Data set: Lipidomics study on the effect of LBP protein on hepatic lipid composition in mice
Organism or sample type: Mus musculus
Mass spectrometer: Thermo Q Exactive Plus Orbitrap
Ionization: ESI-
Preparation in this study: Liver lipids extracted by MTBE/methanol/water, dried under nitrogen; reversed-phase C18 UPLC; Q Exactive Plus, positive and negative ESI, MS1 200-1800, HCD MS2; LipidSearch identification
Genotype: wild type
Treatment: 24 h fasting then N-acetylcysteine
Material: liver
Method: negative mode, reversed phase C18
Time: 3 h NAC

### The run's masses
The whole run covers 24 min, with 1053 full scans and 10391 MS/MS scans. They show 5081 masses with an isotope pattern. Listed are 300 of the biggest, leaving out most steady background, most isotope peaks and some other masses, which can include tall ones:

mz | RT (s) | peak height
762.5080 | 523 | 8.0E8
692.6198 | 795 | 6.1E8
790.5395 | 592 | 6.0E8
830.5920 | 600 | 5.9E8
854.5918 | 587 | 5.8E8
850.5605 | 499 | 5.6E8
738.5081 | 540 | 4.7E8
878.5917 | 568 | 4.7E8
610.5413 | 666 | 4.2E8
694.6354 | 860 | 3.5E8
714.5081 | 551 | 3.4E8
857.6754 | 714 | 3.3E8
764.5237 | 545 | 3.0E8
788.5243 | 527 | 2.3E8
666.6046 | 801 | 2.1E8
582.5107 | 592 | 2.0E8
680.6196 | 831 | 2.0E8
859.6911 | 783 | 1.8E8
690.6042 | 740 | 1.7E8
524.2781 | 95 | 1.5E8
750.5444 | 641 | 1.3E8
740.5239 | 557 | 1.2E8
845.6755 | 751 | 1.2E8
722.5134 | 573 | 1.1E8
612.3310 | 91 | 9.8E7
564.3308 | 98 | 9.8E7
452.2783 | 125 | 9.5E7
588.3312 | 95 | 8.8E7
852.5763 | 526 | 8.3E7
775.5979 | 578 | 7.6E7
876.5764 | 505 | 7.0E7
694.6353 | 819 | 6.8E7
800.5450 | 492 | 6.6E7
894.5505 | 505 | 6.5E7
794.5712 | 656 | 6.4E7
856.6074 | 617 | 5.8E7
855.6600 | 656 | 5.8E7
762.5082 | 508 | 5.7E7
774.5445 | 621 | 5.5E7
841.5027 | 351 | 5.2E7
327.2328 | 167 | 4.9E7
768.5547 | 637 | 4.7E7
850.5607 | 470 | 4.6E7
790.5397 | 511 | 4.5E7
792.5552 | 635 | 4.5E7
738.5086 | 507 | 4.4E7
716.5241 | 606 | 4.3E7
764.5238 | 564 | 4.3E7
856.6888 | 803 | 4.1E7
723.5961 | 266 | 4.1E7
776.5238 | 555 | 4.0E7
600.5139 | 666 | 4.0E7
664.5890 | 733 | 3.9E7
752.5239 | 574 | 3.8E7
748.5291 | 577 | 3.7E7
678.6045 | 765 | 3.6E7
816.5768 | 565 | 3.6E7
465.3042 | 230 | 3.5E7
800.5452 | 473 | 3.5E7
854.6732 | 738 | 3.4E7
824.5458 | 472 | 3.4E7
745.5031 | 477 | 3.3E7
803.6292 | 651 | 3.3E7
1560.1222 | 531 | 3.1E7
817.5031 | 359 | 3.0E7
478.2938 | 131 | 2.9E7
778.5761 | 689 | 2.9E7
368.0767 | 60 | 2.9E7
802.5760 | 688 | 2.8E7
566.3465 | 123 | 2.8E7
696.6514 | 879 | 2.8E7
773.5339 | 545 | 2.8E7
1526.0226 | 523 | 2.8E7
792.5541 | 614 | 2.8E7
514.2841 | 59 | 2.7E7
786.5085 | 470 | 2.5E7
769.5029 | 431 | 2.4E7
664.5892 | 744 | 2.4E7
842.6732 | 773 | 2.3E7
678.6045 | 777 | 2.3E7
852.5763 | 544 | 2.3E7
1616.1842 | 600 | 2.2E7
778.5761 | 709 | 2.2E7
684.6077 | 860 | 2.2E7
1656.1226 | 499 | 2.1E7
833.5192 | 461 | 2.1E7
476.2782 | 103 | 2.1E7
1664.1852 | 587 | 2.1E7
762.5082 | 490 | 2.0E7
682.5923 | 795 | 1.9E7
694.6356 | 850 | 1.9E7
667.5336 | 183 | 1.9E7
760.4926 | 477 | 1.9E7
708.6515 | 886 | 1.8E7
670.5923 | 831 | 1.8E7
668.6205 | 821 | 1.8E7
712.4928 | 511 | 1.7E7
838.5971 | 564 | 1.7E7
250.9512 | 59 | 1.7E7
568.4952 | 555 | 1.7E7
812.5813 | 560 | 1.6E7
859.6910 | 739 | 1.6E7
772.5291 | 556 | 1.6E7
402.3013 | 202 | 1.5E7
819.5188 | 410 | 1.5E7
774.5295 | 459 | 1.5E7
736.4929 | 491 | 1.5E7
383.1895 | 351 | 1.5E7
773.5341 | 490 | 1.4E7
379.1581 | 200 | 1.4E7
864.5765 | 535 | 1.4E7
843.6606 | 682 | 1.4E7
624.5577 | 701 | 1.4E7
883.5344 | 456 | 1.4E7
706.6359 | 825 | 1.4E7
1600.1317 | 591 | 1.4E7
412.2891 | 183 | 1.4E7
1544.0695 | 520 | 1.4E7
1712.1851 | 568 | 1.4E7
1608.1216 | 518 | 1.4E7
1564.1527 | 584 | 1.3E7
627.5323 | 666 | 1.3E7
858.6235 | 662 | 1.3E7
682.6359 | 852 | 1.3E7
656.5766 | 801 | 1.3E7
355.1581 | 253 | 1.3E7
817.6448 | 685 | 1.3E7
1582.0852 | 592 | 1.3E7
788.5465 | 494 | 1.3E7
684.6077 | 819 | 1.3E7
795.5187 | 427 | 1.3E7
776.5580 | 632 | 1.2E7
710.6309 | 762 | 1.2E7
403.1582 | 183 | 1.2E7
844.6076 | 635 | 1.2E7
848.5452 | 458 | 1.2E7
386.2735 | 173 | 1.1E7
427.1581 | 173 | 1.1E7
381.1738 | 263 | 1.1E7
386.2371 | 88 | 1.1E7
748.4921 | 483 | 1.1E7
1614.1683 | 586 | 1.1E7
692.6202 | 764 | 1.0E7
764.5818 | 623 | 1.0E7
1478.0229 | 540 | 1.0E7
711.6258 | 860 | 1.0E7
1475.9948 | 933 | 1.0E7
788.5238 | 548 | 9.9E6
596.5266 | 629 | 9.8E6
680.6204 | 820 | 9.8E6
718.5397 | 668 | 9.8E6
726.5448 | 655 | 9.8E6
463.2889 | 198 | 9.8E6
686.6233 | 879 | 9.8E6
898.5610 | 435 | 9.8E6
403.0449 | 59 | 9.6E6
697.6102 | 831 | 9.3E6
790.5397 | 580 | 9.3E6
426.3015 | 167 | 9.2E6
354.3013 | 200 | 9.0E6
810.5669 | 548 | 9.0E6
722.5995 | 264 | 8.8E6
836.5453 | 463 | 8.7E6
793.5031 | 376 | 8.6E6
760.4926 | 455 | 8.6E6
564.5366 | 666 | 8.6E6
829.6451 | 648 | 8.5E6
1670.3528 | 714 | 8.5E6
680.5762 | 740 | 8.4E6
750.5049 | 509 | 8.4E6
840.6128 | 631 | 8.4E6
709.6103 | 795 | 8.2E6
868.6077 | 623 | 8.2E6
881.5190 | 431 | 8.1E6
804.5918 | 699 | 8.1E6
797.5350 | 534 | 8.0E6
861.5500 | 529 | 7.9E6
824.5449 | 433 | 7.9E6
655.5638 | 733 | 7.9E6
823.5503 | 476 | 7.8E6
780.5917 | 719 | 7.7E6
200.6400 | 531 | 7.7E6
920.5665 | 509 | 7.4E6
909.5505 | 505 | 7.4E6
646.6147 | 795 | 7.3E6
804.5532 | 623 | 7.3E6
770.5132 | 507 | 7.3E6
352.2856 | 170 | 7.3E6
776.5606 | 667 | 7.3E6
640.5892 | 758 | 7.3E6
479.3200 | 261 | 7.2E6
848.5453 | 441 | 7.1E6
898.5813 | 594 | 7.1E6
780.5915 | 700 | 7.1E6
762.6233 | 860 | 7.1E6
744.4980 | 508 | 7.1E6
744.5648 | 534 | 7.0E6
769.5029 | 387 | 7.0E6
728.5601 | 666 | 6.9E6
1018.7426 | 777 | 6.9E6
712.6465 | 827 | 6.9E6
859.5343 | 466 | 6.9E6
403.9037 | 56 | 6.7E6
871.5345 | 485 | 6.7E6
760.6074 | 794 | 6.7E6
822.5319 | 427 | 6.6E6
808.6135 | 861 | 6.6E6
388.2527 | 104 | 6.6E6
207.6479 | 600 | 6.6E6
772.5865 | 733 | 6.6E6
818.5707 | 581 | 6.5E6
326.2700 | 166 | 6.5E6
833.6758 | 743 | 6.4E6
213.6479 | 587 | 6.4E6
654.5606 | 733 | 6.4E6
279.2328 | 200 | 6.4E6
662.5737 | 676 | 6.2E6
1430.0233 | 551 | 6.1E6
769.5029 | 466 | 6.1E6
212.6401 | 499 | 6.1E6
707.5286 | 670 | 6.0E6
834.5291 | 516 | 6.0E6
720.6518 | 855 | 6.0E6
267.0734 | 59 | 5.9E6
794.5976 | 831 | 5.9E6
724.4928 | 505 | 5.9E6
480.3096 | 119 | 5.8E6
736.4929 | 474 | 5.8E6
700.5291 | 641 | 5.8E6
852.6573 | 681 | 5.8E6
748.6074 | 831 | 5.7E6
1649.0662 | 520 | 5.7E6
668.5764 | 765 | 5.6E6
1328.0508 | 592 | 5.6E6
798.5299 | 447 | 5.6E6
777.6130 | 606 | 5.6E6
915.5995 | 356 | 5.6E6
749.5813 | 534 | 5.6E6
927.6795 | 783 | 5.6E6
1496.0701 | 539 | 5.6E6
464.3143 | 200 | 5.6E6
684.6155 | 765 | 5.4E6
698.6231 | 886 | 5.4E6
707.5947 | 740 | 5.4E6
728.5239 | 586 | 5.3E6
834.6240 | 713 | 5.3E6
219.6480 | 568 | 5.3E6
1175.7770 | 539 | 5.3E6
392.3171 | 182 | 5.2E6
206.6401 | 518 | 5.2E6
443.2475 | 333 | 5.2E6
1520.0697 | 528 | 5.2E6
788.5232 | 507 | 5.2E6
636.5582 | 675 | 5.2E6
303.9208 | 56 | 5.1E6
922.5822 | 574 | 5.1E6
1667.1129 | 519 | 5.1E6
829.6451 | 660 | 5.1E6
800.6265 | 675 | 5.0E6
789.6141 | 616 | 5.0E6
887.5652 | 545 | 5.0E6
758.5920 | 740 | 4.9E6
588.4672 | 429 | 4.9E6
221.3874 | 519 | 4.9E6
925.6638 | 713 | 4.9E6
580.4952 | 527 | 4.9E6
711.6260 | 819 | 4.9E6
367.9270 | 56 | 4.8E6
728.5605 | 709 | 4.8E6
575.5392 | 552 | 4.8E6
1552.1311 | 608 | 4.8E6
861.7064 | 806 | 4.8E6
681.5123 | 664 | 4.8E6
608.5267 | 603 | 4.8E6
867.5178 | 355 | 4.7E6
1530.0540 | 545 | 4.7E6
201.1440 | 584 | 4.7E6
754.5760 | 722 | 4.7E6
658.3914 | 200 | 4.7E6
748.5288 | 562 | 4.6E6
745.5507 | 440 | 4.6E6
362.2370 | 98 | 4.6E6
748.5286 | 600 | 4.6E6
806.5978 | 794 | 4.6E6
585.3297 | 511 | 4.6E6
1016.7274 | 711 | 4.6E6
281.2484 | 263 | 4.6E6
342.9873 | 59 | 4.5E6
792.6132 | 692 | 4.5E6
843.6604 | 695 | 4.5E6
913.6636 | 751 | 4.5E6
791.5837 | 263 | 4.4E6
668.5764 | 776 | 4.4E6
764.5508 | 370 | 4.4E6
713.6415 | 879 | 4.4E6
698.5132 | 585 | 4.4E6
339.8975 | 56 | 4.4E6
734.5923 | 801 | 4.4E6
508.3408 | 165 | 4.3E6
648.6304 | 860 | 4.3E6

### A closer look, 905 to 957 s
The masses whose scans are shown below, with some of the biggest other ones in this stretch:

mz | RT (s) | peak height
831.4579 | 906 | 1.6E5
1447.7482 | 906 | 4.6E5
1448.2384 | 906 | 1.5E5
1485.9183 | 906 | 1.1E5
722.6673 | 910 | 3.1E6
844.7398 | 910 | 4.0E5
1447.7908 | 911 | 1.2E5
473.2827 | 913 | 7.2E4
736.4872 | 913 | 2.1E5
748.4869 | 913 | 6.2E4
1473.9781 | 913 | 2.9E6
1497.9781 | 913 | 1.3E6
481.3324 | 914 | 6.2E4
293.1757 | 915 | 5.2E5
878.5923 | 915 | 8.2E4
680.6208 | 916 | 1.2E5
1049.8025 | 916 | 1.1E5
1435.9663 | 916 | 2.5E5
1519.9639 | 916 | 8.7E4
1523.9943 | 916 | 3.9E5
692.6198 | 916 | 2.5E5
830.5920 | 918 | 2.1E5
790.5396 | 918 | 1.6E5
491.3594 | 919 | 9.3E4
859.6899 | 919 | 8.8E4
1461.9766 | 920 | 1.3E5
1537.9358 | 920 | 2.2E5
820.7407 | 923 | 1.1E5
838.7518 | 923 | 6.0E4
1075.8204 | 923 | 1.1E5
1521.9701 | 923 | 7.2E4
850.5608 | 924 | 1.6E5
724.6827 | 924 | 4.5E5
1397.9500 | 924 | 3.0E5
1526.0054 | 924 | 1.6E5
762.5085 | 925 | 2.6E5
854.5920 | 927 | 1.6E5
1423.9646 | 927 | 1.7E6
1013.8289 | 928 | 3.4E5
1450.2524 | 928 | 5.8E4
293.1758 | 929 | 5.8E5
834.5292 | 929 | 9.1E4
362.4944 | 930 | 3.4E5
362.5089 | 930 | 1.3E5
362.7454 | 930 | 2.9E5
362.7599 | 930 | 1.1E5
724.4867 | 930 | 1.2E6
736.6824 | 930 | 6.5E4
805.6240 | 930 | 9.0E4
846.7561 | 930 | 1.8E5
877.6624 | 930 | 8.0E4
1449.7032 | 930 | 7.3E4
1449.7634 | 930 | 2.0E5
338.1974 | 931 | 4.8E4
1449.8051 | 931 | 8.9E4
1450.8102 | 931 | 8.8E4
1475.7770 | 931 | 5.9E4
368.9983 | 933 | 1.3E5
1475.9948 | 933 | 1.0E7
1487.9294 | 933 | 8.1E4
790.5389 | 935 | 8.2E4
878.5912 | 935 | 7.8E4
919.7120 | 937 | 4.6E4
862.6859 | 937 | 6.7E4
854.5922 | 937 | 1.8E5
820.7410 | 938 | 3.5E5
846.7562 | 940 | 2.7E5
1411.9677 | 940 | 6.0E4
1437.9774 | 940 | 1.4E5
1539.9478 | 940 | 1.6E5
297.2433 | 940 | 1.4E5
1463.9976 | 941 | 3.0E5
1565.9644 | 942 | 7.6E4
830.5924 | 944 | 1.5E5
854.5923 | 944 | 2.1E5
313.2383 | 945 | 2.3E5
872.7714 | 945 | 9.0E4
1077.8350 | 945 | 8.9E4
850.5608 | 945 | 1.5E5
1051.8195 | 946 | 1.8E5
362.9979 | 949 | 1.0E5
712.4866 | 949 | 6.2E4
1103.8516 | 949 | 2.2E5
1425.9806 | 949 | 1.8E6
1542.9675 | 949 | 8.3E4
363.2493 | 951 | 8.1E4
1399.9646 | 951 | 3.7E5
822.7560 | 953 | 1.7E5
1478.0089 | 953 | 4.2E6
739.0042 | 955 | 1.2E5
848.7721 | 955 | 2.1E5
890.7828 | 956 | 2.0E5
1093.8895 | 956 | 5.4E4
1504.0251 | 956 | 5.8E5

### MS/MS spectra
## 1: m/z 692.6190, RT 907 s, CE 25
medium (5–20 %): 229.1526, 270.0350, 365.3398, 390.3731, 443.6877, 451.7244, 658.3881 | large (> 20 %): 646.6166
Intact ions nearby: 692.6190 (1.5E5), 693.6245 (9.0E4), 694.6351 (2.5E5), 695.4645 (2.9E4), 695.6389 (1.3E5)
Best ion formula, uncertain: C43H82NO5-. A better scan would help confirm this.

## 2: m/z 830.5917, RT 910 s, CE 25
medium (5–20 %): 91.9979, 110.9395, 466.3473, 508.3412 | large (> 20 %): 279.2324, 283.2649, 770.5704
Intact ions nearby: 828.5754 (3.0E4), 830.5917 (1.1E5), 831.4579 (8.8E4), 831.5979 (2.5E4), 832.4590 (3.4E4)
Fragments are those of a phosphatidylcholine. Mass fits PC 18:0_18:2, C44H84NO8P, as [M+HCOO]-.
Peak assignments: 91.9979 = CH2NO4-; 279.2324 = C18H31O2-; 283.2649 = C18H35O2-; 508.3412 = C25H51NO7P-; 770.5704 = C43H81NO8P- (loss of C2H4O2)

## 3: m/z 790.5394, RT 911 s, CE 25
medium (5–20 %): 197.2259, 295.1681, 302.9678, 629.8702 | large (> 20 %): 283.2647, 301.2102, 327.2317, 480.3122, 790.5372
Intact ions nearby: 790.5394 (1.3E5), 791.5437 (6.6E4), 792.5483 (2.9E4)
Ion C45H77NO8P-, likely [M-H]- of C45H78NO8P; structure open. Likely class: Glycerophospholipids.
Peak assignments: 283.2647 = C18H35O2-; 295.1681 = C13H28O5P-; 327.2317 = C22H31O2-; 480.3122 = C30H42NO4-; 790.5372 = C45H77NO8P- (precursor)

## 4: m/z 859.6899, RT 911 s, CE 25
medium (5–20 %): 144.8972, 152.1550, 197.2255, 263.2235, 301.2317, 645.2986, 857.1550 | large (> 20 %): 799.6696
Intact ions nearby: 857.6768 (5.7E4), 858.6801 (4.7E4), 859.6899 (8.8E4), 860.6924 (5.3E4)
A weak lead: PE-Cer 44:1;O2, C46H93N2O6P, [M+CH3COO]-. A better scan would help confirm this.
Peak assignments: 799.6696 = C46H92N2O6P- (loss of C2H4O2)

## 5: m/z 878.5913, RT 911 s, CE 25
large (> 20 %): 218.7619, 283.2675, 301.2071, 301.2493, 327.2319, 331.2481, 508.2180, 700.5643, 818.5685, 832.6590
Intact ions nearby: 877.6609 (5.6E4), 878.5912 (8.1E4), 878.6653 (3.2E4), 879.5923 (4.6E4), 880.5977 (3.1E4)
Composition C49H85NO10P-; not identified further.

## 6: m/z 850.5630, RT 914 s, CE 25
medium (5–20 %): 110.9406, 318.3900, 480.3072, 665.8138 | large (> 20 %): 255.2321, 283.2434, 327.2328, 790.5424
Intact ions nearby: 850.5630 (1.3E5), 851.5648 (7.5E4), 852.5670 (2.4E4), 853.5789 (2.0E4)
Lipid: PC 16:0_22:6 (C46H80NO8P, [M+HCOO]-).
Peak assignments: 255.2321 = C16H31O2-; 283.2434 = C21H31-; 327.2328 = C22H31O2-

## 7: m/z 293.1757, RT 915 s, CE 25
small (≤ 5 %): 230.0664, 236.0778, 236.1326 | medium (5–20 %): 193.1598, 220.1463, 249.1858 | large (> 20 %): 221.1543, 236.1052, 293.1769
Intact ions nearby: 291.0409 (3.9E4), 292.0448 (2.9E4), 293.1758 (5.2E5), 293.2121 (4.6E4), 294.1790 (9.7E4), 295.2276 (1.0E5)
Composition C17H25O4-; not identified further.
Peak assignments: 193.1598 = C13H21O- (loss of C4H4O3); 220.1463 = C14H20O2-•; 221.1543 = C14H21O2- (loss of C3H4O2); 236.1052 = C13H16O4-•; 249.1858 = C16H25O2- (loss of CO2); 293.1769 = C17H25O4- (precursor)

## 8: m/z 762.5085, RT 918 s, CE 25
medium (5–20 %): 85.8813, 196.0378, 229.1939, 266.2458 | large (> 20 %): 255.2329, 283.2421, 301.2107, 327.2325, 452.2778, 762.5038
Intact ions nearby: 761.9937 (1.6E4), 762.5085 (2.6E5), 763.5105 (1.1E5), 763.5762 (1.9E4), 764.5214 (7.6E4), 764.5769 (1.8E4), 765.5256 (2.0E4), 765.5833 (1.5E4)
Fragments are those of a phosphatidylethanolamine. Mass fits PE 16:0_22:6, C43H74NO8P, as [M-H]-. Double-bond positions are not determined.
Peak assignments: 196.0378 = C5H11NO5P-; 255.2329 = C16H31O2-; 283.2421 = C21H31-; 327.2325 = C22H31O2-; 452.2778 = C21H43NO7P-; 762.5038 = C43H73NO8P- (precursor)

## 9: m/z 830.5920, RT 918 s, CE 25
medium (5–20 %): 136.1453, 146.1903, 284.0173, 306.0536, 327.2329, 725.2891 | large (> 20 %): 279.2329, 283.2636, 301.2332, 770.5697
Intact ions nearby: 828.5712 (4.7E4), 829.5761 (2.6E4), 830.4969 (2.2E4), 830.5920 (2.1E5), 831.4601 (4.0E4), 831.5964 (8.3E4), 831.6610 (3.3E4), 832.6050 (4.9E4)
[M+HCOO]- of PC 18:0_18:2, C44H84NO8P (rule-based lipid annotation).
Peak assignments: 279.2329 = C18H31O2-; 283.2636 = C18H35O2-; 284.0173 = C7H11NO9P-; 306.0536 = C14H13NO5P-; 327.2329 = C22H31O2-; 770.5697 = C43H81NO8P- (loss of C2H4O2)

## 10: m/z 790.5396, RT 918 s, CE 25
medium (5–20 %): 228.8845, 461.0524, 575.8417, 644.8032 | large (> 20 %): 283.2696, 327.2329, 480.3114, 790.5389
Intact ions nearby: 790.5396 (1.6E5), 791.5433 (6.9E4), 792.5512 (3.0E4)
Ion C45H77NO8P-, likely [M-H]- of C45H78NO8P; structure open. Likely class: Glycerophospholipids.
Peak assignments: 327.2329 = C22H31O2-; 480.3114 = C30H42NO4-; 790.5389 = C45H77NO8P- (precursor)

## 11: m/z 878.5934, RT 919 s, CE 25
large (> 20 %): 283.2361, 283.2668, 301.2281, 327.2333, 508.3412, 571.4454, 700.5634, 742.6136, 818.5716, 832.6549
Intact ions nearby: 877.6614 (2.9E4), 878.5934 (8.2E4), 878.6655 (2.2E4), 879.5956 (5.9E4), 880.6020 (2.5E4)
[M+HCOO]- of PC 40:6, C48H84NO8P.
Peak assignments: 327.2333 = C22H31O2-; 700.5634 = C40H79NO6P- (loss of C9H6O4); 818.5716 = C47H81NO8P- (loss of C2H4O2)

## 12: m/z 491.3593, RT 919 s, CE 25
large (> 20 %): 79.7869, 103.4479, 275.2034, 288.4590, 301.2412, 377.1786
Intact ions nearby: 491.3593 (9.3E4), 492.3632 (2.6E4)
Best ion formula, uncertain: C26H51O8-. Some main peaks are unassigned, so the spectrum may be mixed.

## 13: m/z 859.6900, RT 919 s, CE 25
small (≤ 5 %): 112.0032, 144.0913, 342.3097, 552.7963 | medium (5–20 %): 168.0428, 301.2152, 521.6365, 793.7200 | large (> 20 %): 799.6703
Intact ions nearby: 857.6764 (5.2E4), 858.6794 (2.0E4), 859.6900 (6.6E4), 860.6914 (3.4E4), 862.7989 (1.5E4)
sphingomyelin; SM 42:1;O2; C47H95N2O6P; [M+HCOO]-.
Peak assignments: 112.0032 = C4H2NO3-; 168.0428 = C4H11NO4P-; 799.6703 = C46H92N2O6P- (loss of C2H4O2)

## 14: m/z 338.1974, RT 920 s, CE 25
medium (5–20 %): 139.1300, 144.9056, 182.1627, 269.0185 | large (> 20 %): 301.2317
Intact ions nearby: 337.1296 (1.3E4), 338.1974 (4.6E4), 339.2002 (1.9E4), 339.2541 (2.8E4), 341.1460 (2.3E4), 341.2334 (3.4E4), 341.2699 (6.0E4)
Best ion formula, uncertain: C18H28NO5-. Some main peaks are unassigned, so the spectrum may be mixed.

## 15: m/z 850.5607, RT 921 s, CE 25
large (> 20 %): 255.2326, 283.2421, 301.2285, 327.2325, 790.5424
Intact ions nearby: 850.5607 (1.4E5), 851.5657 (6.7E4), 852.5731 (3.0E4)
PC 16:0_22:6, C46H80NO8P, [M+HCOO]-; phosphatidylcholine by its class-specific fragments.
Peak assignments: 255.2326 = C16H31O2-; 283.2421 = C21H31-; 327.2325 = C22H31O2-

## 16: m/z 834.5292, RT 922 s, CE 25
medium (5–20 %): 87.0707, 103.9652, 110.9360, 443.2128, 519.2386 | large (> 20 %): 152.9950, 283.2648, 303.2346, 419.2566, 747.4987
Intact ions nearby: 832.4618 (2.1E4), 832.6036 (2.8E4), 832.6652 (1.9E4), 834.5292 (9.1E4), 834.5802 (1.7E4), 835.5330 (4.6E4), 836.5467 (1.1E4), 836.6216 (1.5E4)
Composition C46H77NO10P-; not identified further. Likely class: Glycerophospholipids.
Peak assignments: 152.9950 = C3H6O5P-; 283.2648 = C18H35O2-; 419.2566 = C21H40O6P-; 519.2386 = C27H38NO7P-•

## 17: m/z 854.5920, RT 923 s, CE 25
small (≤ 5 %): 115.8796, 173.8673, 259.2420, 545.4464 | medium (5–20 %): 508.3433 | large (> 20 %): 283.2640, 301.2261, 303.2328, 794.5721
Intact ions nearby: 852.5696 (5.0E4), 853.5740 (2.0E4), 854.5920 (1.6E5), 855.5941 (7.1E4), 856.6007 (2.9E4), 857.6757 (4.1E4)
The fragments point to phosphatidylcholine: PC 18:0_20:4, C46H84NO8P, [M+HCOO]-.
Peak assignments: 259.2420 = C19H31-; 283.2640 = C18H35O2-; 303.2328 = C20H31O2-; 794.5721 = C45H81NO8P- (loss of C2H4O2)

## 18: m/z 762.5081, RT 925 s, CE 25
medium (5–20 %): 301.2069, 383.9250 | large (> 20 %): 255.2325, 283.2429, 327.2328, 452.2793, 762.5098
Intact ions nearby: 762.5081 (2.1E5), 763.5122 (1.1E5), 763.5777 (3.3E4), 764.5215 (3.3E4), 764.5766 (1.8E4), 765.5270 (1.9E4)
Ion C43H73NO8P-, likely [M-H]- of C43H74NO8P; structure open. Likely class: Glycerophospholipids.
Peak assignments: 255.2325 = C16H31O2-; 283.2429 = C21H31-; 327.2328 = C22H31O2-; 452.2793 = C28H38NO4-; 762.5098 = C43H73NO8P- (precursor)

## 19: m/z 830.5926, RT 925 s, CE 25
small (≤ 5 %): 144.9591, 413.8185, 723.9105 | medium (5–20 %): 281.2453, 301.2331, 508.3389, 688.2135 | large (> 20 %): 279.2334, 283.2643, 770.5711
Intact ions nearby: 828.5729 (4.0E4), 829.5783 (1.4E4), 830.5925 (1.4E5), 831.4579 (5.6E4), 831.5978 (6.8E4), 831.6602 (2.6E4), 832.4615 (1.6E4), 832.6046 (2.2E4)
phosphatidylcholine; PC 18:0_18:2; C44H84NO8P; [M+HCOO]-.
Peak assignments: 279.2334 = C18H31O2-; 283.2643 = C18H35O2-; 508.3389 = C25H51NO7P-; 770.5711 = C43H81NO8P- (loss of C2H4O2)

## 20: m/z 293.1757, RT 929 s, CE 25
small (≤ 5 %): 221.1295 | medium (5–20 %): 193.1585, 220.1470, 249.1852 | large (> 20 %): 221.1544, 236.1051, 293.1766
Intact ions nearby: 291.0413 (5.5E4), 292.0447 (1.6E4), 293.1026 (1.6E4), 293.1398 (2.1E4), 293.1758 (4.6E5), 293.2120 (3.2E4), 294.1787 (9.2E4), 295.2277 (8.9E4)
Ion C17H25O4-, likely [M-H]- of C17H26O4; structure open.
Peak assignments: 220.1470 = C14H20O2-•; 221.1544 = C14H21O2- (loss of C3H4O2); 236.1051 = C13H16O4-•; 249.1852 = C16H25O2- (loss of CO2); 293.1766 = C17H25O4- (precursor)
Structure candidates for C17H26O4 [M-H]-, most likely first: CC(C)(C)C1=CC(O)(CCC(=O)O)C=C(C(C)(C)C)C1=O: 36%; CCOC(=O)C1=CC(O)(C(C)(C)C)C(=O)C(C(C)(C)C)=C1: 4%; (3,5-ditert-butyl-4-hydroxyphenyl) 3-hydroxypropanoate, CC(C)(C)c1cc(OC(=O)CCO)cc(C(C)(C)C)c1O: 4%; other: 56%

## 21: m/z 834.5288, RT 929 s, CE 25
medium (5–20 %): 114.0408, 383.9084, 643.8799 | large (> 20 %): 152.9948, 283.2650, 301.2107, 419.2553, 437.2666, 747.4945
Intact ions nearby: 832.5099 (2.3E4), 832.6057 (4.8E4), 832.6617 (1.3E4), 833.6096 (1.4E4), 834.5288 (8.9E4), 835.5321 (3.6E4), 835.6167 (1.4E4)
Ion C46H77NO10P-, likely [M-H]- of C46H78NO10P; structure open. Likely class: Glycerophospholipids.
Peak assignments: 152.9948 = C3H6O5P-; 283.2650 = C18H35O2-; 419.2553 = C21H40O6P-; 437.2666 = C21H42O7P-; 747.4945 = C43H72O8P- (loss of C3H5NO2)

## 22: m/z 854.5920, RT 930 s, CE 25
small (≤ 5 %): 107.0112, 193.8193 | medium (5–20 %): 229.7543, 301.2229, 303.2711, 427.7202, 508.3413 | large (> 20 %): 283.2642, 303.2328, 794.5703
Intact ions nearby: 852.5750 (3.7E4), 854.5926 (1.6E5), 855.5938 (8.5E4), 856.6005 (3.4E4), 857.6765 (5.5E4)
The fragments point to phosphatidylcholine: PC 18:0_20:4, C46H84NO8P, [M+HCOO]-.
Peak assignments: 283.2642 = C18H35O2-; 303.2328 = C20H31O2-; 508.3413 = C25H51NO7P-; 794.5703 = C45H81NO8P- (loss of C2H4O2)

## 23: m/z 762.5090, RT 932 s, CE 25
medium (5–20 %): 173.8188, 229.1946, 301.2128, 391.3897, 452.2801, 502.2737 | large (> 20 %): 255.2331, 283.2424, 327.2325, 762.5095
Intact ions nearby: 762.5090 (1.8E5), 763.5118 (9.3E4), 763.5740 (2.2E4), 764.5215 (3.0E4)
Ion C43H73NO8P-, likely [M-H]- of C43H74NO8P; structure open. Likely class: Glycerophospholipids.
Peak assignments: 255.2331 = C16H31O2-; 283.2424 = C21H31-; 327.2325 = C22H31O2-; 452.2801 = C28H38NO4-; 502.2737 = C28H41NO5P-; 762.5095 = C43H73NO8P- (precursor)

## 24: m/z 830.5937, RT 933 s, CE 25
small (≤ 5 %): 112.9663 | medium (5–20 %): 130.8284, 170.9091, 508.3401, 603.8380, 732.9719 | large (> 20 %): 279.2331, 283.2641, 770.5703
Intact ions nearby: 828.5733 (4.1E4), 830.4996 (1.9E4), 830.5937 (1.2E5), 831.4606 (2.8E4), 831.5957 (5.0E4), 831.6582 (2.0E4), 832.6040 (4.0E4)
Level 3: PC 18:0_18:2 | C44H84NO8P | [M+HCOO]-.
Peak assignments: 279.2331 = C18H31O2-; 283.2641 = C18H35O2-; 508.3401 = C25H51NO7P-; 770.5703 = C43H81NO8P- (loss of C2H4O2)

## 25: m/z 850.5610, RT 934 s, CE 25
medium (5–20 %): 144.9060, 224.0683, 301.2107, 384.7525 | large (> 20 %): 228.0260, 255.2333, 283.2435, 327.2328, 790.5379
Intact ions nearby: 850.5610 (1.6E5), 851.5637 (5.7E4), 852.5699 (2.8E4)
Level 3: PC 16:0_22:6 | C46H80NO8P | [M+HCOO]-. Chain lengths come from the fragments; sn-positions and double-bond positions are open.
Peak assignments: 224.0683 = C7H15NO5P-; 255.2333 = C16H31O2-; 283.2435 = C21H31-; 327.2328 = C22H31O2-; 790.5379 = C45H77NO8P- (loss of C2H4O2)

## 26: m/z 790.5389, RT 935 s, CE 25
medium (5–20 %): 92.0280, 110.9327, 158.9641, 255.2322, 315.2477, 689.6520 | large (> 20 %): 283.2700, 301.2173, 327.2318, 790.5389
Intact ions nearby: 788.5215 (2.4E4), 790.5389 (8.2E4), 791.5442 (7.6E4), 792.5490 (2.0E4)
Ion C45H77NO8P-, likely [M-H]- of C45H78NO8P; structure open. Likely class: Glycerophospholipids.
Peak assignments: 255.2322 = C16H31O2-; 301.2173 = C20H29O2-; 327.2318 = C22H31O2-; 790.5389 = C45H77NO8P- (precursor)

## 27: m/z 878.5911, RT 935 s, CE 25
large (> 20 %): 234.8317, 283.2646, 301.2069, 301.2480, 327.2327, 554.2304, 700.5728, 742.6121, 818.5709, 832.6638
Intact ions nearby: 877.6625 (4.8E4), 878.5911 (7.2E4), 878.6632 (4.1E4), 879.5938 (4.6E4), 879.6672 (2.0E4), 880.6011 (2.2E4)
Level 3: PC 18:0_22:6 | C48H84NO8P | [M+HCOO]-.
Peak assignments: 283.2646 = C18H35O2-; 327.2327 = C22H31O2-; 818.5709 = C47H81NO8P- (loss of C2H4O2)

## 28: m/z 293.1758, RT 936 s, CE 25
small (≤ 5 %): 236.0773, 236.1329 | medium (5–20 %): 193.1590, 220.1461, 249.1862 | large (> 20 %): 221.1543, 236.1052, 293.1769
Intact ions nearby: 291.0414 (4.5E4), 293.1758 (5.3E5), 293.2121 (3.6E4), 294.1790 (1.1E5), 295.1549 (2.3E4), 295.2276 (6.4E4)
Composition C17H25O4-; not identified further.
Peak assignments: 193.1590 = C13H21O- (loss of C4H4O3); 220.1461 = C14H20O2-•; 221.1543 = C14H21O2- (loss of C3H4O2); 236.1052 = C13H16O4-•; 249.1862 = C16H25O2- (loss of CO2); 293.1769 = C17H25O4- (precursor)

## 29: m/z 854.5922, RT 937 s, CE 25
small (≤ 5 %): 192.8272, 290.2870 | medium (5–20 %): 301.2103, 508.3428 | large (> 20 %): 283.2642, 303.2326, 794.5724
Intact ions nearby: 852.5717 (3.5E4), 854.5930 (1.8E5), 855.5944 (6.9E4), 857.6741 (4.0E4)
The fragments point to phosphatidylcholine: PC 18:0_20:4, C46H84NO8P, [M+HCOO]-.
Peak assignments: 283.2642 = C18H35O2-; 303.2326 = C20H31O2-

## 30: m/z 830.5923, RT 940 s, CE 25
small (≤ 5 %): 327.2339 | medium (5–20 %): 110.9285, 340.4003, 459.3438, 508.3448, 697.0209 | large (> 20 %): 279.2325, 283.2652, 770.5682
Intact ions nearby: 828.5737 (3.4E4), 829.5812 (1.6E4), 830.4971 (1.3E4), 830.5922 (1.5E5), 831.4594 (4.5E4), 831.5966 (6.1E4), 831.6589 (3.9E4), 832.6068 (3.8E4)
Level 3: PC 18:0_18:2 | C44H84NO8P | [M+HCOO]-.
Peak assignments: 279.2325 = C18H31O2-; 770.5682 = C43H81NO8P- (loss of C2H4O2)

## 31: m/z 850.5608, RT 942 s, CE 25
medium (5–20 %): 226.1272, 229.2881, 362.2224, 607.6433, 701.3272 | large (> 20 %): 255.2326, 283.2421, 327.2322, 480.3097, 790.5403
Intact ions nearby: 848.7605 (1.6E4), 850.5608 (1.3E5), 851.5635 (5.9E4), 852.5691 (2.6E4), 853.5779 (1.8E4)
Level 3: PC 16:0_22:6 | C46H80NO8P | [M+HCOO]-.
Peak assignments: 255.2326 = C16H31O2-; 283.2421 = C21H31-; 327.2322 = C22H31O2-; 480.3097 = C23H47NO7P-; 790.5403 = C45H77NO8P- (loss of C2H4O2)

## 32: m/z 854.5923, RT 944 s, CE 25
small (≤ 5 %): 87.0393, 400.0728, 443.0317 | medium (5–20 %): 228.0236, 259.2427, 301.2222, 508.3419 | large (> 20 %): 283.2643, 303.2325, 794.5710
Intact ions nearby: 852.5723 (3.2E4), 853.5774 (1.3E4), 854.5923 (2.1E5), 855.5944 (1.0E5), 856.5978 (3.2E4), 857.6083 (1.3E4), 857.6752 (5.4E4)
The fragments point to phosphatidylcholine: PC 18:0_20:4, C46H84NO8P, [M+HCOO]-.
Peak assignments: 259.2427 = C19H31-; 283.2643 = C18H35O2-; 303.2325 = C20H31O2-; 794.5710 = C45H81NO8P- (loss of C2H4O2)

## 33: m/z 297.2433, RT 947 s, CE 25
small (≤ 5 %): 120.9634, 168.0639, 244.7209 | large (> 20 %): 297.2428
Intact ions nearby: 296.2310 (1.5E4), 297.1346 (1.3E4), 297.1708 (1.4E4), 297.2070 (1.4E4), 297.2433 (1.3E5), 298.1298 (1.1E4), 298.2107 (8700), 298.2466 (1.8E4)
Best ion formula, uncertain: C18H33O3-.

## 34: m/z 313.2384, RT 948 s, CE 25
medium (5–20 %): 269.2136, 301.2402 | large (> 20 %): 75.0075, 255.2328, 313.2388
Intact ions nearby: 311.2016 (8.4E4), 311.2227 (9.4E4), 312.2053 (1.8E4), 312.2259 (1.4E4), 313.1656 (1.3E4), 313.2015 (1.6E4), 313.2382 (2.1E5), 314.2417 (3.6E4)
Ion C18H33O4-, likely [M-H]- of C18H34O4; structure open.

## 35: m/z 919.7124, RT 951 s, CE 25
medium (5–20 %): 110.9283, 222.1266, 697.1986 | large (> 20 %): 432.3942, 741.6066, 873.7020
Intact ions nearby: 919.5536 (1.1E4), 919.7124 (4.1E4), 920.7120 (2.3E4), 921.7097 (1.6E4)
Best ion formula, uncertain: C50H100N2O10P-. Another ion of the same compound would help confirm this.

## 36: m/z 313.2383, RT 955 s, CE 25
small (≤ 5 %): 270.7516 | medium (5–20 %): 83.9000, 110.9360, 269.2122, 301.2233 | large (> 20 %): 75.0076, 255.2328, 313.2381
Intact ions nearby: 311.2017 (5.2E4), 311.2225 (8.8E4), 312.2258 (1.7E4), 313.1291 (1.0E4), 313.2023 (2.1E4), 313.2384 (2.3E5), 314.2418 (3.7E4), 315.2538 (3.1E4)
Ion C18H33O4-, likely [M-H]- of C18H34O4; structure open.

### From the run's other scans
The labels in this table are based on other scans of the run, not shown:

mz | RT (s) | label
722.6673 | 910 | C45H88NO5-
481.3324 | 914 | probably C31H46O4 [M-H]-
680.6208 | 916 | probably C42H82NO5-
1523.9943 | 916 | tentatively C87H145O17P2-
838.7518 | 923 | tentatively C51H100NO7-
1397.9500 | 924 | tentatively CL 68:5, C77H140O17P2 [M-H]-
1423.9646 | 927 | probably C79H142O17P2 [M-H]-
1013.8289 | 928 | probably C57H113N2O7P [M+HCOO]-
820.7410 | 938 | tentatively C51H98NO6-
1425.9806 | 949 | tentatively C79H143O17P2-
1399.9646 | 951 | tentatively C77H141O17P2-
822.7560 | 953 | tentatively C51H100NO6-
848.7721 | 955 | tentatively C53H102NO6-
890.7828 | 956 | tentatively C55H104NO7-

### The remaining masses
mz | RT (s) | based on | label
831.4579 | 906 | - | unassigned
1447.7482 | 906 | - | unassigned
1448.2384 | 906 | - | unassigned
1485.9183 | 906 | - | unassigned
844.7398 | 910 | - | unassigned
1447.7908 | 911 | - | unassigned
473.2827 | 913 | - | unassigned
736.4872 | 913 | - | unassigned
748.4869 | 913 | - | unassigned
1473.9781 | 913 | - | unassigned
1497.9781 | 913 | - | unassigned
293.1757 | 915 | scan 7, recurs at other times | C17H25O4- (perhaps background, or a peak's tail)
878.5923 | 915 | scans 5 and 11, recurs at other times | PC 40:6, C48H84NO8P [M+HCOO]- (perhaps background, or a peak's tail)
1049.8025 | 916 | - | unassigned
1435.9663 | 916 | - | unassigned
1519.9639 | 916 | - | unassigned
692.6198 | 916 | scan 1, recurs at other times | tentatively C43H82NO5- (perhaps background, or a peak's tail)
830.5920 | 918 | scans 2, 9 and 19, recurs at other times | PC 18:0_18:2, C44H84NO8P [M+HCOO]- (perhaps background, or a peak's tail)
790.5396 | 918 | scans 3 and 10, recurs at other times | probably C45H78NO8P [M-H]- (perhaps background, or a peak's tail)
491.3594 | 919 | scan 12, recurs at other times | tentatively C26H51O8- (the spectrum may be mixed) (perhaps background, or a peak's tail)
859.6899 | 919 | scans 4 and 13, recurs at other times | SM 42:1;O2, C47H95N2O6P [M+HCOO]- (perhaps background, or a peak's tail)
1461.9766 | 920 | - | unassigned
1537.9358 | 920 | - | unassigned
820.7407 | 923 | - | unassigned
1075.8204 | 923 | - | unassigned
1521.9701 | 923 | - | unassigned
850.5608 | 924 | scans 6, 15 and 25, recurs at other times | PC 16:0_22:6, C46H80NO8P [M+HCOO]- (perhaps background, or a peak's tail)
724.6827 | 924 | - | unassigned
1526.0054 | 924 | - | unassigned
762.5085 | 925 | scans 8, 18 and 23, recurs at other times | PE 16:0_22:6, C43H74NO8P [M-H]- (perhaps background, or a peak's tail)
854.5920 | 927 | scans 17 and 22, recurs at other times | PC 18:0_20:4, C46H84NO8P [M+HCOO]- (perhaps background, or a peak's tail)
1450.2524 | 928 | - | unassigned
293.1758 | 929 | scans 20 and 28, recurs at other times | probably C17H26O4 [M-H]- (perhaps background, or a peak's tail)
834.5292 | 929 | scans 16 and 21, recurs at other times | probably C46H78NO10P [M-H]- (perhaps background, or a peak's tail)
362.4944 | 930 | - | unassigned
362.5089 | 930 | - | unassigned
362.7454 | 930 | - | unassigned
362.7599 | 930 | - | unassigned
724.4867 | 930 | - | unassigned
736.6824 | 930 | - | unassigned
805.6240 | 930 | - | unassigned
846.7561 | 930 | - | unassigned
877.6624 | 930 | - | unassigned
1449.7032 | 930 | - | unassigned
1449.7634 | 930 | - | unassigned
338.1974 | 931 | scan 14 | tentatively C18H28NO5- (the spectrum may be mixed)
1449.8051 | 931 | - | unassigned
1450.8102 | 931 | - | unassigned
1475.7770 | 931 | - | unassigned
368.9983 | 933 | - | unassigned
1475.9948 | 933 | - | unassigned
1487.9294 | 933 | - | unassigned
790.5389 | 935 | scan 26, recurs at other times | probably C45H78NO8P [M-H]- (perhaps background, or a peak's tail)
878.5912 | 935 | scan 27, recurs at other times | PC 18:0_22:6, C48H84NO8P [M+HCOO]- (perhaps background, or a peak's tail)
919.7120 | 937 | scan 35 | tentatively C50H100N2O10P-
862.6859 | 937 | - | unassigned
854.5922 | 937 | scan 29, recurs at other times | PC 18:0_20:4, C46H84NO8P [M+HCOO]- (perhaps background, or a peak's tail)
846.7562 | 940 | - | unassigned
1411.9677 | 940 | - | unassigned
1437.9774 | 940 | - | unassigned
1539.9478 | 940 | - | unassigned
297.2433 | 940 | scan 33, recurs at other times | tentatively C18H33O3- (perhaps background, or a peak's tail)
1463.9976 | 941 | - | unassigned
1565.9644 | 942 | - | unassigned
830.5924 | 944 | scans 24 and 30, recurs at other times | PC 18:0_18:2, C44H84NO8P [M+HCOO]- (perhaps background, or a peak's tail)
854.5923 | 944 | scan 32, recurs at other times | PC 18:0_20:4, C46H84NO8P [M+HCOO]- (perhaps background, or a peak's tail)
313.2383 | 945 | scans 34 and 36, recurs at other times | probably C18H34O4 [M-H]- (perhaps background, or a peak's tail)
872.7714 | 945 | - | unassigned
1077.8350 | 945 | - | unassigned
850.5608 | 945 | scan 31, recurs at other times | PC 16:0_22:6, C46H80NO8P [M+HCOO]- (perhaps background, or a peak's tail)
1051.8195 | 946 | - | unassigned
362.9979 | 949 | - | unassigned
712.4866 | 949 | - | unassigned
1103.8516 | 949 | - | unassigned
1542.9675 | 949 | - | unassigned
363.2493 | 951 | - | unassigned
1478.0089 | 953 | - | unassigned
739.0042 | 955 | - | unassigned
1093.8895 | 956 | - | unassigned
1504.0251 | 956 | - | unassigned